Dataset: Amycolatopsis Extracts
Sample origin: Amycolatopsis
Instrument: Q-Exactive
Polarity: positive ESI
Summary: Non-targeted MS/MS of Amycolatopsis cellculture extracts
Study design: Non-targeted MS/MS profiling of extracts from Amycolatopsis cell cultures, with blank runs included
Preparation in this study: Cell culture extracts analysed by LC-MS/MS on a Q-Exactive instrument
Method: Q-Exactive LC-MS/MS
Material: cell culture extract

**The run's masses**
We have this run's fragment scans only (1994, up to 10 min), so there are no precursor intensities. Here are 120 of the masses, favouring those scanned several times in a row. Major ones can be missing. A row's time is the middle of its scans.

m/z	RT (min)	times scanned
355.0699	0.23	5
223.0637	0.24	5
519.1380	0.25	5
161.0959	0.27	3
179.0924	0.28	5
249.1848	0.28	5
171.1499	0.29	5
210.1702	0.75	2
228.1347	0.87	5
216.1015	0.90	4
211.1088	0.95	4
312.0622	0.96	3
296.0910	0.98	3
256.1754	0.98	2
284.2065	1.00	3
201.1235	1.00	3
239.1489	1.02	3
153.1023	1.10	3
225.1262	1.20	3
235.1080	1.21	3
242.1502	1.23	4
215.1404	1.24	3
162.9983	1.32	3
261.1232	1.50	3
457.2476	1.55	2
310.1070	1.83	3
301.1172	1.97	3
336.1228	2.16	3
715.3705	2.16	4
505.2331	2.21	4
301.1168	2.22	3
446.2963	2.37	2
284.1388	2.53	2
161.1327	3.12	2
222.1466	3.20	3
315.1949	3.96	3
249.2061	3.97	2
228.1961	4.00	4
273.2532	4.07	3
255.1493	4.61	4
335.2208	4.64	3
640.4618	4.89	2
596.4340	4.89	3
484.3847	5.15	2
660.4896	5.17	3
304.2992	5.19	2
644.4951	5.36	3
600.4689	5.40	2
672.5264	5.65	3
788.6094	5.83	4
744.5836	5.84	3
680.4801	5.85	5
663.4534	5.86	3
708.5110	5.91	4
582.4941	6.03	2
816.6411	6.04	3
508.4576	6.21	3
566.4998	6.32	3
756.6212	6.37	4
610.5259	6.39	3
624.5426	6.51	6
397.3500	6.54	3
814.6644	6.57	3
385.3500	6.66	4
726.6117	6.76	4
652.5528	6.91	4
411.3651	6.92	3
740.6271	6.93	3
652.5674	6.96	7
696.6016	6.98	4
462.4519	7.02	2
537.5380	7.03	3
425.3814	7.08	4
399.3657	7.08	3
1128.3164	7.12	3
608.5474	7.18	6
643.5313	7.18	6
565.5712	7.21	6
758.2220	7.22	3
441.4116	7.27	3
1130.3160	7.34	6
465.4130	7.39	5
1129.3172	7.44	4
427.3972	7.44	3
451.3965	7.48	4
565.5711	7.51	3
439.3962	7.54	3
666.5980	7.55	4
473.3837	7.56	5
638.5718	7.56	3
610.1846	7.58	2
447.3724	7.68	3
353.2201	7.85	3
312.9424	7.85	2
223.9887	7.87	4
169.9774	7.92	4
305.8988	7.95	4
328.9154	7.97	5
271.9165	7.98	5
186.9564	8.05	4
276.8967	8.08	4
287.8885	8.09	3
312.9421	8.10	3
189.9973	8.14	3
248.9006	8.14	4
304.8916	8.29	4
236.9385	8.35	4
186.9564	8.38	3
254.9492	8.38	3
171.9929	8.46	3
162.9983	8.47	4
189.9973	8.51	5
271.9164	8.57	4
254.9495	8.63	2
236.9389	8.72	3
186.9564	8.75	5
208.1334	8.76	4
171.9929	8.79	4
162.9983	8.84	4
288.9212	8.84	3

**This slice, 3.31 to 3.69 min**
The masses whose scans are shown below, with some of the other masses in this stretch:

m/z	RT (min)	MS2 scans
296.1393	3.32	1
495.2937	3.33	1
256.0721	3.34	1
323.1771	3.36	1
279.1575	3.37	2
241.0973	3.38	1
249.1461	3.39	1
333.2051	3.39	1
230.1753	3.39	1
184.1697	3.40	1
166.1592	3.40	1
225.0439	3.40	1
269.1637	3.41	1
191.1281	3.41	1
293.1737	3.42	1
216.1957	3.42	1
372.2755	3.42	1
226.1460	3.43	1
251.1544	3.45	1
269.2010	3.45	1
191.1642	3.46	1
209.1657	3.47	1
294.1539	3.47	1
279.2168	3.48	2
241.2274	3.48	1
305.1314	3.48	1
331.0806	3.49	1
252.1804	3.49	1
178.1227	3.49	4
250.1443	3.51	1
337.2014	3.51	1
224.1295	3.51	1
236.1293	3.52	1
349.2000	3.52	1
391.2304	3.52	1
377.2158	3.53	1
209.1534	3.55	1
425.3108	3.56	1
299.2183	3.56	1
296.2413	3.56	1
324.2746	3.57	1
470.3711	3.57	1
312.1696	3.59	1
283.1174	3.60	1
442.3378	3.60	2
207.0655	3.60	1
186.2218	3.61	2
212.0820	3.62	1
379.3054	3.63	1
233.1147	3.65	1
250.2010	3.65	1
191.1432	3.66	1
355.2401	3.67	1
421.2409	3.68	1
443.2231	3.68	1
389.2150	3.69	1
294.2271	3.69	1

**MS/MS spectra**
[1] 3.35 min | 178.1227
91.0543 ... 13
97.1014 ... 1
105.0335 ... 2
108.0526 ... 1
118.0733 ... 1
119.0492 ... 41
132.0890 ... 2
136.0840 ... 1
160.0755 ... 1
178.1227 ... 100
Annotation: Composition C11H16NO+; not identified further.
Chance of each structure for C11H16NO [M]+: trimethyl(phenacyl)azanium, C[N+](C)(C)CC(=O)c1ccccc1 (15%); none of these (85%)
Peak assignments: 178.1227: C11H16NO+ (precursor); 119.0492: C8H7O+ loss of C3H9N; 105.0335: C7H5O+ loss of C4H11N; 91.0543: C7H7+ loss of C4H9NO

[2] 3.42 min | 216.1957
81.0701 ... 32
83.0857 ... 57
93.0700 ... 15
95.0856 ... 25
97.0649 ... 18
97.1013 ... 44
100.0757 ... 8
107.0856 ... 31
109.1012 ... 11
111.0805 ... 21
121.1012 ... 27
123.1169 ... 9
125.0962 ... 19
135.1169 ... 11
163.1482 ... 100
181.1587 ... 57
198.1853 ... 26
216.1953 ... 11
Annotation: Composition C12H26NO2+; not identified further.
Peak assignments: 216.1953: C12H26NO2+ (precursor); 198.1853: C12H24NO+ loss of H2O; 181.1587: C12H21O+ loss of H2O + NH3; 163.1482: C12H19+ loss of 2 H2O + NH3; 135.1169: C10H15+; 123.1169: C9H15+; 121.1012: C9H13+; 111.0805: C7H11O+; 109.1012: C8H13+; 107.0856: C8H11+; 100.0757: C5H10NO+; 97.1013: C7H13+; 97.0649: C6H9O+; 95.0856: C7H11+; 93.0700: C7H9+; 83.0857: C6H11+; 81.0701: C6H9+

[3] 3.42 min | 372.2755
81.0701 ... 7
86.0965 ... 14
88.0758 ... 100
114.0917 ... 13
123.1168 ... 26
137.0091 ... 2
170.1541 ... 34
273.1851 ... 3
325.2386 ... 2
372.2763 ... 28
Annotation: Likely formula C20H37NO5 ([M+H]+, ion C20H38NO5+). Class: Fatty Acyls.
Peak assignments: 372.2763: C20H38NO5+ (precursor); 170.1541: C10H20NO+; 123.1168: C9H15+; 114.0917: C6H12NO+; 88.0758: C4H10NO+; 86.0965: C5H12N+; 81.0701: C6H9+

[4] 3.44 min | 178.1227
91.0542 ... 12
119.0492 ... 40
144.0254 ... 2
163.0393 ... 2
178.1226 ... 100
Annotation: Composition C11H16NO+; not identified further.
Peak assignments: 178.1226: C11H16NO+ (precursor); 119.0492: C8H7O+ loss of C3H9N; 91.0542: C7H7+ loss of C4H9NO

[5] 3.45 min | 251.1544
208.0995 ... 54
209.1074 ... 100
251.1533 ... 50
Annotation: Likely formula C17H18N2 ([M+H]+, ion C17H19N2+).
Peak assignments: 251.1533: C17H19N2+ (precursor); 209.1074: C14H13N2+ loss of C3H6; 208.0995: C14H12N2+•

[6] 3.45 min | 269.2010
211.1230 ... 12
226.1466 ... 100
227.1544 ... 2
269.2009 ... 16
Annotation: Likely formula C18H24N2 ([M+H]+, ion C18H25N2+).
Chance of each structure for C18H24N2 [M+H]+: 4-N-phenyl-1-N,4-N-di(propan-2-yl)benzene-1,4-diamine, CC(C)Nc1ccc(N(c2ccccc2)C(C)C)cc1 (20%); N-propan-2-yl-4-[4-(propan-2-ylamino)phenyl]aniline, CC(C)Nc1ccc(-c2ccc(NC(C)C)cc2)cc1 (3%); none of these (77%)
Peak assignments: 269.2009: C18H25N2+ (precursor); 226.1466: C15H18N2+•; 211.1230: C14H15N2+ loss of C4H10

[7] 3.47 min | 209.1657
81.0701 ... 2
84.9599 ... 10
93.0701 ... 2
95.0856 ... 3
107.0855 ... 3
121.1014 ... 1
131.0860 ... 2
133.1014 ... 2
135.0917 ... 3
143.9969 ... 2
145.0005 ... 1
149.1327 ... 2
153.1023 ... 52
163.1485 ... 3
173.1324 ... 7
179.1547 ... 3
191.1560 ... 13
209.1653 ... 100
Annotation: Tentative composition C12H21N2O+.
Peak assignments: 209.1653: C12H21N2O+ (precursor); 179.1547: C11H19N2+ loss of CH2O; 153.1023: C8H13N2O+ loss of C4H8; 149.1327: C11H17+ loss of CH4N2O; 135.0917: C8H11N2+ loss of C4H10O; 107.0855: C8H11+; 95.0856: C7H11+; 93.0701: C7H9+

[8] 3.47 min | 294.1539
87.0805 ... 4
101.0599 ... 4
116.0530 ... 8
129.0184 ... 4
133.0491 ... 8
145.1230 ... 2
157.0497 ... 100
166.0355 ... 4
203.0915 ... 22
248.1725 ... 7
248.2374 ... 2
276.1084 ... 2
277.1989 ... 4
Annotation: Likely Triethyl citrate, CCOC(=O)CC(O)(CC(=O)OCC)C(=O)OCC (C12H20O7, [M+NH4]+). Class: Carboxylic acids and derivatives.
Chance of each structure for C12H20O7 [M+NH4]+: Triethyl citrate, CCOC(=O)CC(O)(CC(=O)OCC)C(=O)OCC (85%); none of these (15%)
Peak assignments: 203.0915: C9H15O5+ loss of C3H9NO2; 157.0497: C7H9O4+; 133.0491: C5H9O4+; 129.0184: C5H5O4+; 101.0599: C5H9O2+

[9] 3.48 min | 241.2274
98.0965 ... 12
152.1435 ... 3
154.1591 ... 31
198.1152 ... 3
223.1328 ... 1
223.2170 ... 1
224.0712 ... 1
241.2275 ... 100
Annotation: Likely formula C14H28N2O ([M+H]+, ion C14H29N2O+).
Chance of each structure for C14H28N2O [M+H]+: 4-[(1-butylpiperidin-4-yl)methyl]morpholine, CCCCN1CCC(CN2CCOCC2)CC1 (8%); 4-[[1-(2-methylpropyl)piperidin-4-yl]methyl]morpholine, CC(C)CN1CCC(CN2CCOCC2)CC1 (4%); none of these (88%)
Peak assignments: 241.2275: C14H29N2O+ (precursor); 154.1591: C10H20N+ loss of C4H9NO; 152.1435: C10H18N+ loss of C4H11NO; 98.0965: C6H12N+

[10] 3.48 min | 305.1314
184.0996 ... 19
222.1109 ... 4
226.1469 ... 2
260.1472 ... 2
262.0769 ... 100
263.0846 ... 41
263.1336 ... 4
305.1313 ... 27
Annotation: Likely formula C16H20N2O2S ([M+H]+, ion C16H21N2O2S+).
Peak assignments: 305.1313: C16H21N2O2S+ (precursor); 263.0846: C13H15N2O2S+ loss of C3H6; 262.0769: C13H14N2O2S+•; 184.0996: C12H12N2+•

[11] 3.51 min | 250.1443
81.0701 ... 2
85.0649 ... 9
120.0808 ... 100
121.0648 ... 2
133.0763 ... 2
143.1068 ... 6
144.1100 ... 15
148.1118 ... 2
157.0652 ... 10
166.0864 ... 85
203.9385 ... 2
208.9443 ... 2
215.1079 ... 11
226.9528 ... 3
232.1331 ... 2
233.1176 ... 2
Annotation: Composition C14H20NO3+; not identified further.
Peak assignments: 215.1079: C14H15O2+ loss of H2O + NH3; 166.0864: C9H12NO2+ loss of C5H8O; 157.0652: C11H9O+; 143.1068: C8H15O2+; 120.0808: C8H10N+; 85.0649: C5H9O+

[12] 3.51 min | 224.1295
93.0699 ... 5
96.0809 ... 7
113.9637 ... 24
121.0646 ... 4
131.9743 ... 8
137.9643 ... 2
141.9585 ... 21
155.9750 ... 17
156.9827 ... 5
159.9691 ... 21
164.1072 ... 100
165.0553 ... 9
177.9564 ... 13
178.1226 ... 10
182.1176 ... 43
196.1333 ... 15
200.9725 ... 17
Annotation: Tentative composition C12H18NO3+.
Peak assignments: 196.1333: C11H18NO2+ loss of CO; 182.1176: C10H16NO2+ loss of C2H2O; 178.1226: C11H16NO+ loss of CH2O2; 165.0553: C9H9O3+ loss of C3H9N; 164.1072: C10H14NO+ loss of C2H4O2; 121.0646: C8H9O+; 96.0809: C6H10N+; 93.0699: C7H9+

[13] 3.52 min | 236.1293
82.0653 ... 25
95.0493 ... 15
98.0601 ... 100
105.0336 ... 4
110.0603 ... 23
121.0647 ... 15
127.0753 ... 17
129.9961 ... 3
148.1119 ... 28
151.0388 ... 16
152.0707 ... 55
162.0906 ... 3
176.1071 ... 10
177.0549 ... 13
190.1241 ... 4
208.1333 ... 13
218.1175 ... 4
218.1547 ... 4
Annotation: Tentative composition C13H18NO3+.
Peak assignments: 208.1333: C12H18NO2+ loss of CO; 177.0549: C10H9O3+ loss of C3H9N; 176.1071: C11H14NO+ loss of C2H4O2; 152.0707: C8H10NO2+ loss of C5H8O; 151.0388: C8H7O3+ loss of C5H11N; 148.1119: C10H14N+ loss of C3H4O3; 127.0753: C7H11O2+; 121.0647: C8H9O+; 110.0603: C6H8NO+; 105.0336: C7H5O+; 98.0601: C5H8NO+; 95.0493: C6H7O+; 82.0653: C5H8N+

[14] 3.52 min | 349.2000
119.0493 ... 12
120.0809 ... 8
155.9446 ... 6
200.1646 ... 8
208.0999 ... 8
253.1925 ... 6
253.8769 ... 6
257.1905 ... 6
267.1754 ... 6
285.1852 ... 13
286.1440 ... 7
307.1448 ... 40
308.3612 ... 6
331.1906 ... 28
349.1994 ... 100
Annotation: Precursor loses H2O to 331.1906, CH2O2 + H2O to 285.1852. Small ions: 120.0809 C8H10N+. Possible markers: 120.0809 (phenylalanine immonium).

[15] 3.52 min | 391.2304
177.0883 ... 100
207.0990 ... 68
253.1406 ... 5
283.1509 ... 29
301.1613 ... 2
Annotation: Neutral formula C15H30N6O6 ([M+H]+); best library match Hexa(methoxymethyl)melamine, SMILES COCN(COC)c1nc(N(COC)COC)nc(N(COC)COC)n1.
Peak assignments: 301.1613: C11H21N6O4+ loss of C4H10O2; 253.1406: C9H21N2O6+; 177.0883: C7H9N6+

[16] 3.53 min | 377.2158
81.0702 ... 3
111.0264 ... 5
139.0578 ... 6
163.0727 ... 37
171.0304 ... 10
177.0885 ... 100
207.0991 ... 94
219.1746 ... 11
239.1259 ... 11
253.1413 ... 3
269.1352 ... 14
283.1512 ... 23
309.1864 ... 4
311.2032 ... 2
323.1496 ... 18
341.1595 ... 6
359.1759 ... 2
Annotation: C14H28N6O6, [M+H]+, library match (level 2). SMILES COCN(CO)c1nc(N(COC)COC)nc(N(COC)COC)n1.
Peak assignments: 283.1512: C11H19N6O3+; 239.1259: C11H17N3O3+•; 207.0991: C8H11N6O+; 177.0885: C7H9N6+; 163.0727: C6H7N6+; 81.0702: C6H9+

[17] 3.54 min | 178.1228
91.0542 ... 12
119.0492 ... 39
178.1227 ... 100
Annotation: Composition C11H16NO+; not identified further.
Chance of each structure for C11H16NO [M]+: trimethyl(phenacyl)azanium, C[N+](C)(C)CC(=O)c1ccccc1 (28%); (2-formylphenyl)methyl-trimethylazanium, C[N+](C)(C)Cc1ccccc1C=O (18%); [(E)-2-(4-hydroxyphenyl)ethenyl]-trimethylazanium, C[N+](C)(C)C=Cc1ccc(O)cc1 (13%); trimethyl-(4-methylbenzoyl)azanium, Cc1ccc(C(=O)[N+](C)(C)C)cc1 (5%); none of these (36%)
Peak assignments: 178.1227: C11H16NO+ (precursor); 119.0492: C8H7O+ loss of C3H9N; 91.0542: C7H7+ loss of C4H9NO

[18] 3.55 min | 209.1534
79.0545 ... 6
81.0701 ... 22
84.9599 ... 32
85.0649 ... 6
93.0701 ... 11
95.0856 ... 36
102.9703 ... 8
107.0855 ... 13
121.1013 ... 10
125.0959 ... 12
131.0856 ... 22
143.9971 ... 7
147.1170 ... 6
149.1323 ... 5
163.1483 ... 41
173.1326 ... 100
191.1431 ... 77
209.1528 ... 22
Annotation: Composition C13H21O2+; not identified further.
Peak assignments: 209.1528: C13H21O2+ (precursor); 191.1431: C13H19O+ loss of H2O; 173.1326: C13H17+ loss of 2 H2O; 163.1483: C12H19+ loss of CH2O2; 149.1323: C11H17+ loss of C2H4O2; 147.1170: C11H15+ loss of C2H6O2; 131.0856: C10H11+; 125.0959: C8H13O+ loss of C5H8O; 121.1013: C9H13+ loss of C4H8O2; 107.0855: C8H11+; 95.0856: C7H11+; 93.0701: C7H9+; 85.0649: C5H9O+; 81.0701: C6H9+; 79.0545: C6H7+

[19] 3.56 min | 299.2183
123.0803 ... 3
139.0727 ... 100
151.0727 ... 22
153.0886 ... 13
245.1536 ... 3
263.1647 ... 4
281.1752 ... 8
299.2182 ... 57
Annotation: Likely formula C13H26N6O2 ([M+H]+, ion C13H27N6O2+). Class: Triazines.
Chance of each structure for C13H26N6O2 [M+H]+: 2-N,4-N-bis(butoxymethyl)-1,3,5-triazine-2,4,6-triamine, CCCCOCNc1nc(N)nc(NCOCCCC)n1 (42%); 2-N,2-N-bis(butoxymethyl)-1,3,5-triazine-2,4,6-triamine, CCCCOCN(COCCCC)c1nc(N)nc(N)n1 (22%); none of these (36%)

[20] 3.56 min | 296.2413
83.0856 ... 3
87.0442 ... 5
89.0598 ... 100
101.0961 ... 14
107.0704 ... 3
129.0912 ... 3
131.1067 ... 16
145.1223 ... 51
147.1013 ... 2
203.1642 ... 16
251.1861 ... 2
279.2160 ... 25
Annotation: Likely formula C14H30O5 ([M+NH4]+, ion C14H34NO5+).
Peak assignments: 279.2160: C14H31O5+ loss of NH3; 203.1642: C11H23O3+; 145.1223: C8H17O2+; 131.1067: C7H15O2+; 101.0961: C6H13O+; 89.0598: C4H9O2+; 87.0442: C4H7O2+

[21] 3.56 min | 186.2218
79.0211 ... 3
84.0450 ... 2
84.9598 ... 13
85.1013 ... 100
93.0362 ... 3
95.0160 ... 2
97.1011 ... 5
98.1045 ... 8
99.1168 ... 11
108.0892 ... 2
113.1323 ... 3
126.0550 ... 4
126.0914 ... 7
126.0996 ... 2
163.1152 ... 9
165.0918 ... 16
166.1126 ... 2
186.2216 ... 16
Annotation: Composition C12H28N+; not identified further. Class: Organonitrogen compounds.
Peak assignments: 186.2216: C12H28N+ (precursor); 99.1168: C7H15+ loss of C5H13N; 97.1011: C7H13+; 85.1013: C6H13+

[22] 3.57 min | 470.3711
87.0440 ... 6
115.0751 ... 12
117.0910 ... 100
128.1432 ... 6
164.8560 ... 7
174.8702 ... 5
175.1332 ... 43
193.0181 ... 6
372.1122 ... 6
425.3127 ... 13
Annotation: Precursor loses C2H7N to 425.3127. Small ions: 128.1432 C8H18N+, 87.0440 C4H7O2+.

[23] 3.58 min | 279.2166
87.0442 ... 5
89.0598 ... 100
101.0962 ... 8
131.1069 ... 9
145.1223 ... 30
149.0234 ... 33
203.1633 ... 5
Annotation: Likely formula C14H30O5 ([M+H]+, ion C14H31O5+).
Chance of each structure for C14H30O5 [M+H]+: CCCCOCCOCCOCC(C)OCC(C)O (in silico) (10%); CCCCOCCOCCOCCCOCCCO (in silico) (4%); none of these (86%)
Peak assignments: 203.1633: C11H23O3+ loss of C3H8O2; 145.1223: C8H17O2+; 131.1069: C7H15O2+; 101.0962: C6H13O+; 89.0598: C4H9O2+; 87.0442: C4H7O2+

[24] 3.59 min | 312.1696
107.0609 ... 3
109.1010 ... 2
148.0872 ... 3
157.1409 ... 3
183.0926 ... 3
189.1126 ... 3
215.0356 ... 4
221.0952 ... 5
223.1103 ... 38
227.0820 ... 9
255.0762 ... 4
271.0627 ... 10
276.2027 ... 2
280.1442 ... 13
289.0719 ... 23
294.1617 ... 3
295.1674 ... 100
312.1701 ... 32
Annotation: Ranked ion formulas (unconfirmed): C18H22N3O2+, score 0.72. Top candidate: [M+H]+ of C18H21N3O2. Assuming C18H22N3O2+: assigned product ions: 280.1442 C17H18N3O+, 227.0820 C13H11N2O2+. Precursor loses CH4O to 280.1442.

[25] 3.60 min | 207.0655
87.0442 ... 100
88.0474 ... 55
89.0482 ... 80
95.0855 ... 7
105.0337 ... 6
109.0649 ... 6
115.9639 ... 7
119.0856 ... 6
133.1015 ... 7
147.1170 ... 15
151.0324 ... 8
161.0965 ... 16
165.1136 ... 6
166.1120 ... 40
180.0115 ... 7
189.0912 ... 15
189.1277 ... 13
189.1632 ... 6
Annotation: Tentative composition C11H11O4+. Much of the strong signal is not assigned to this ion.

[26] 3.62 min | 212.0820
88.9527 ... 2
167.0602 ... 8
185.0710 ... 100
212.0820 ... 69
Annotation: Likely formula C12H9N3O ([M+H]+, ion C12H10N3O+).
Chance of each structure for C12H9N3O [M+H]+: 9H-Pyrido[3,4-b]indole-1-carboxamide, NC(=O)c1nccc2c1[nH]c1ccccc12 (25%); 9H-pyrido[3,4-b]indole-3-carboxamide, NC(=O)c1cc2c(cn1)[nH]c1ccccc12 (12%); none of these (63%)
Peak assignments: 212.0820: C12H10N3O+ (precursor); 185.0710: C11H9N2O+ loss of HCN; 167.0602: C11H7N2+ loss of CH3NO

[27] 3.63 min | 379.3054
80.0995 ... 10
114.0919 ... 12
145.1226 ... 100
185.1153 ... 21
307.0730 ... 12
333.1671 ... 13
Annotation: Likely formula C20H42O6 ([M+H]+, ion C20H43O6+).
Chance of each structure for C20H42O6 [M+H]+: 4-[4-[4-[4-(4-hydroxybutoxy)butoxy]butoxy]butoxy]butan-1-ol, OCCCCOCCCCOCCCCOCCCCOCCCCO (46%); none of these (54%)
Peak assignments: 145.1226: C8H17O2+

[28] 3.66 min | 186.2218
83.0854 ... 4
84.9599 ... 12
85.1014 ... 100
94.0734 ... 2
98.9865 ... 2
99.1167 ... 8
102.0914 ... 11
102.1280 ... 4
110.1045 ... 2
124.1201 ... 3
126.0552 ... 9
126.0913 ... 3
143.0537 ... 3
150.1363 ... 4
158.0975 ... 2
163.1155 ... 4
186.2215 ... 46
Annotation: Composition C12H28N+; not identified further. A better scan would help confirm this.
Peak assignments: 186.2215: C12H28N+ (precursor); 99.1167: C7H15+ loss of C5H13N; 85.1014: C6H13+

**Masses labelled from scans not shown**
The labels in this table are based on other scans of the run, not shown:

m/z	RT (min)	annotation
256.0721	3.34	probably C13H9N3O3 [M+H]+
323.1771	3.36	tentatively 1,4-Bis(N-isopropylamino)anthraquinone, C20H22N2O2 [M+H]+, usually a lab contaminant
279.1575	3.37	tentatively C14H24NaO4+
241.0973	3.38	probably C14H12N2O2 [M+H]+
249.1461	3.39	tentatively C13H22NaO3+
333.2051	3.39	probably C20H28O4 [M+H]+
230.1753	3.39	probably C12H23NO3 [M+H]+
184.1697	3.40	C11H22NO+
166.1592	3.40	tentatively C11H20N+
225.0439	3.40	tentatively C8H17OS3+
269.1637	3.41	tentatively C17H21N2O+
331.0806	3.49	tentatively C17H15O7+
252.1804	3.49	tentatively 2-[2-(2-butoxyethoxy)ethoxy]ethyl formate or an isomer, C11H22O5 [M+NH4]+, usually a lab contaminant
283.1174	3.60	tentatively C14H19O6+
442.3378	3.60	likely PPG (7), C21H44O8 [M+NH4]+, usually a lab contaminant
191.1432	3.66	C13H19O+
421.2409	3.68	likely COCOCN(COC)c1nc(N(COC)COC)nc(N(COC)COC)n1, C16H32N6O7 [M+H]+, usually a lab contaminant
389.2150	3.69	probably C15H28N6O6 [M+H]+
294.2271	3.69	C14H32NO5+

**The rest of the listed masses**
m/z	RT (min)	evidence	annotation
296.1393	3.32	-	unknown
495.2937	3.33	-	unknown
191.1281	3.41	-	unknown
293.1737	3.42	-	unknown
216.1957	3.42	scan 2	C12H26NO2+
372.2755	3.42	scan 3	probably C20H37NO5 [M+H]+
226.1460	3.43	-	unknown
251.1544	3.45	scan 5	probably C17H18N2 [M+H]+
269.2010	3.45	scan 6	probably C18H24N2 [M+H]+
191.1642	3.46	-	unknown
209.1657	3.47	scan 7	tentatively C12H21N2O+
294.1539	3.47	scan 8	likely Triethyl citrate, C12H20O7 [M+NH4]+, usually a lab contaminant
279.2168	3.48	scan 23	probably C14H30O5 [M+H]+
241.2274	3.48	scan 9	probably C14H28N2O [M+H]+
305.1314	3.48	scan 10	probably C16H20N2O2S [M+H]+
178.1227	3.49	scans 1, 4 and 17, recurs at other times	C11H16NO+ (perhaps background, or a peak's tail)
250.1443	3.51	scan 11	C14H20NO3+
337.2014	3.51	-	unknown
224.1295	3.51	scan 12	tentatively C12H18NO3+
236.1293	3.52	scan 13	tentatively C13H18NO3+
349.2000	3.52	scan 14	unknown
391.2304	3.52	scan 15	putatively Hexa(methoxymethyl)melamine, C15H30N6O6 [M+H]+, usually a lab contaminant
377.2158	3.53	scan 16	putatively COCN(CO)c1nc(N(COC)COC)nc(N(COC)COC)n1, C14H28N6O6 [M+H]+, usually a lab contaminant
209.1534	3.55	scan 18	C13H21O2+
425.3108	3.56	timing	probably [M+H]+ of the molecule that gives 442.3378 (likely PPG (7)), usually a lab contaminant
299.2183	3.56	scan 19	probably C13H26N6O2 [M+H]+
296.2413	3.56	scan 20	probably C14H30O5 [M+NH4]+
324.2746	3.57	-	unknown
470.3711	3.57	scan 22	unknown
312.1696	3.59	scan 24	unknown
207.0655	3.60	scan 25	tentatively C11H11O4+ (the spectrum may be mixed)
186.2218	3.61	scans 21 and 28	C12H28N+
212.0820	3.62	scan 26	probably C12H9N3O [M+H]+
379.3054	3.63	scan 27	probably C20H42O6 [M+H]+
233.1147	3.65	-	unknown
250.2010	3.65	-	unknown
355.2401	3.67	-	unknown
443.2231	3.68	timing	probably [M+Na]+ of the molecule that gives 421.2409 (likely COCOCN(COC)c1nc(N(COC)COC)nc(N(COC)COC)n1), usually a lab contaminant

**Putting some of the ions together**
- At 3.60 min, 2 masses probably come from one molecule, likely PPG (7) (C21H44O8), usually a lab contaminant: 442.3378 [M+NH4]+ and 425.3108 [M+H]+.
- At 3.68 min, 2 masses probably come from one molecule, likely COCOCN(COC)c1nc(N(COC)COC)nc(N(COC)COC)n1 (C16H32N6O7), usually a lab contaminant: 421.2409 [M+H]+ and 443.2231 [M+Na]+.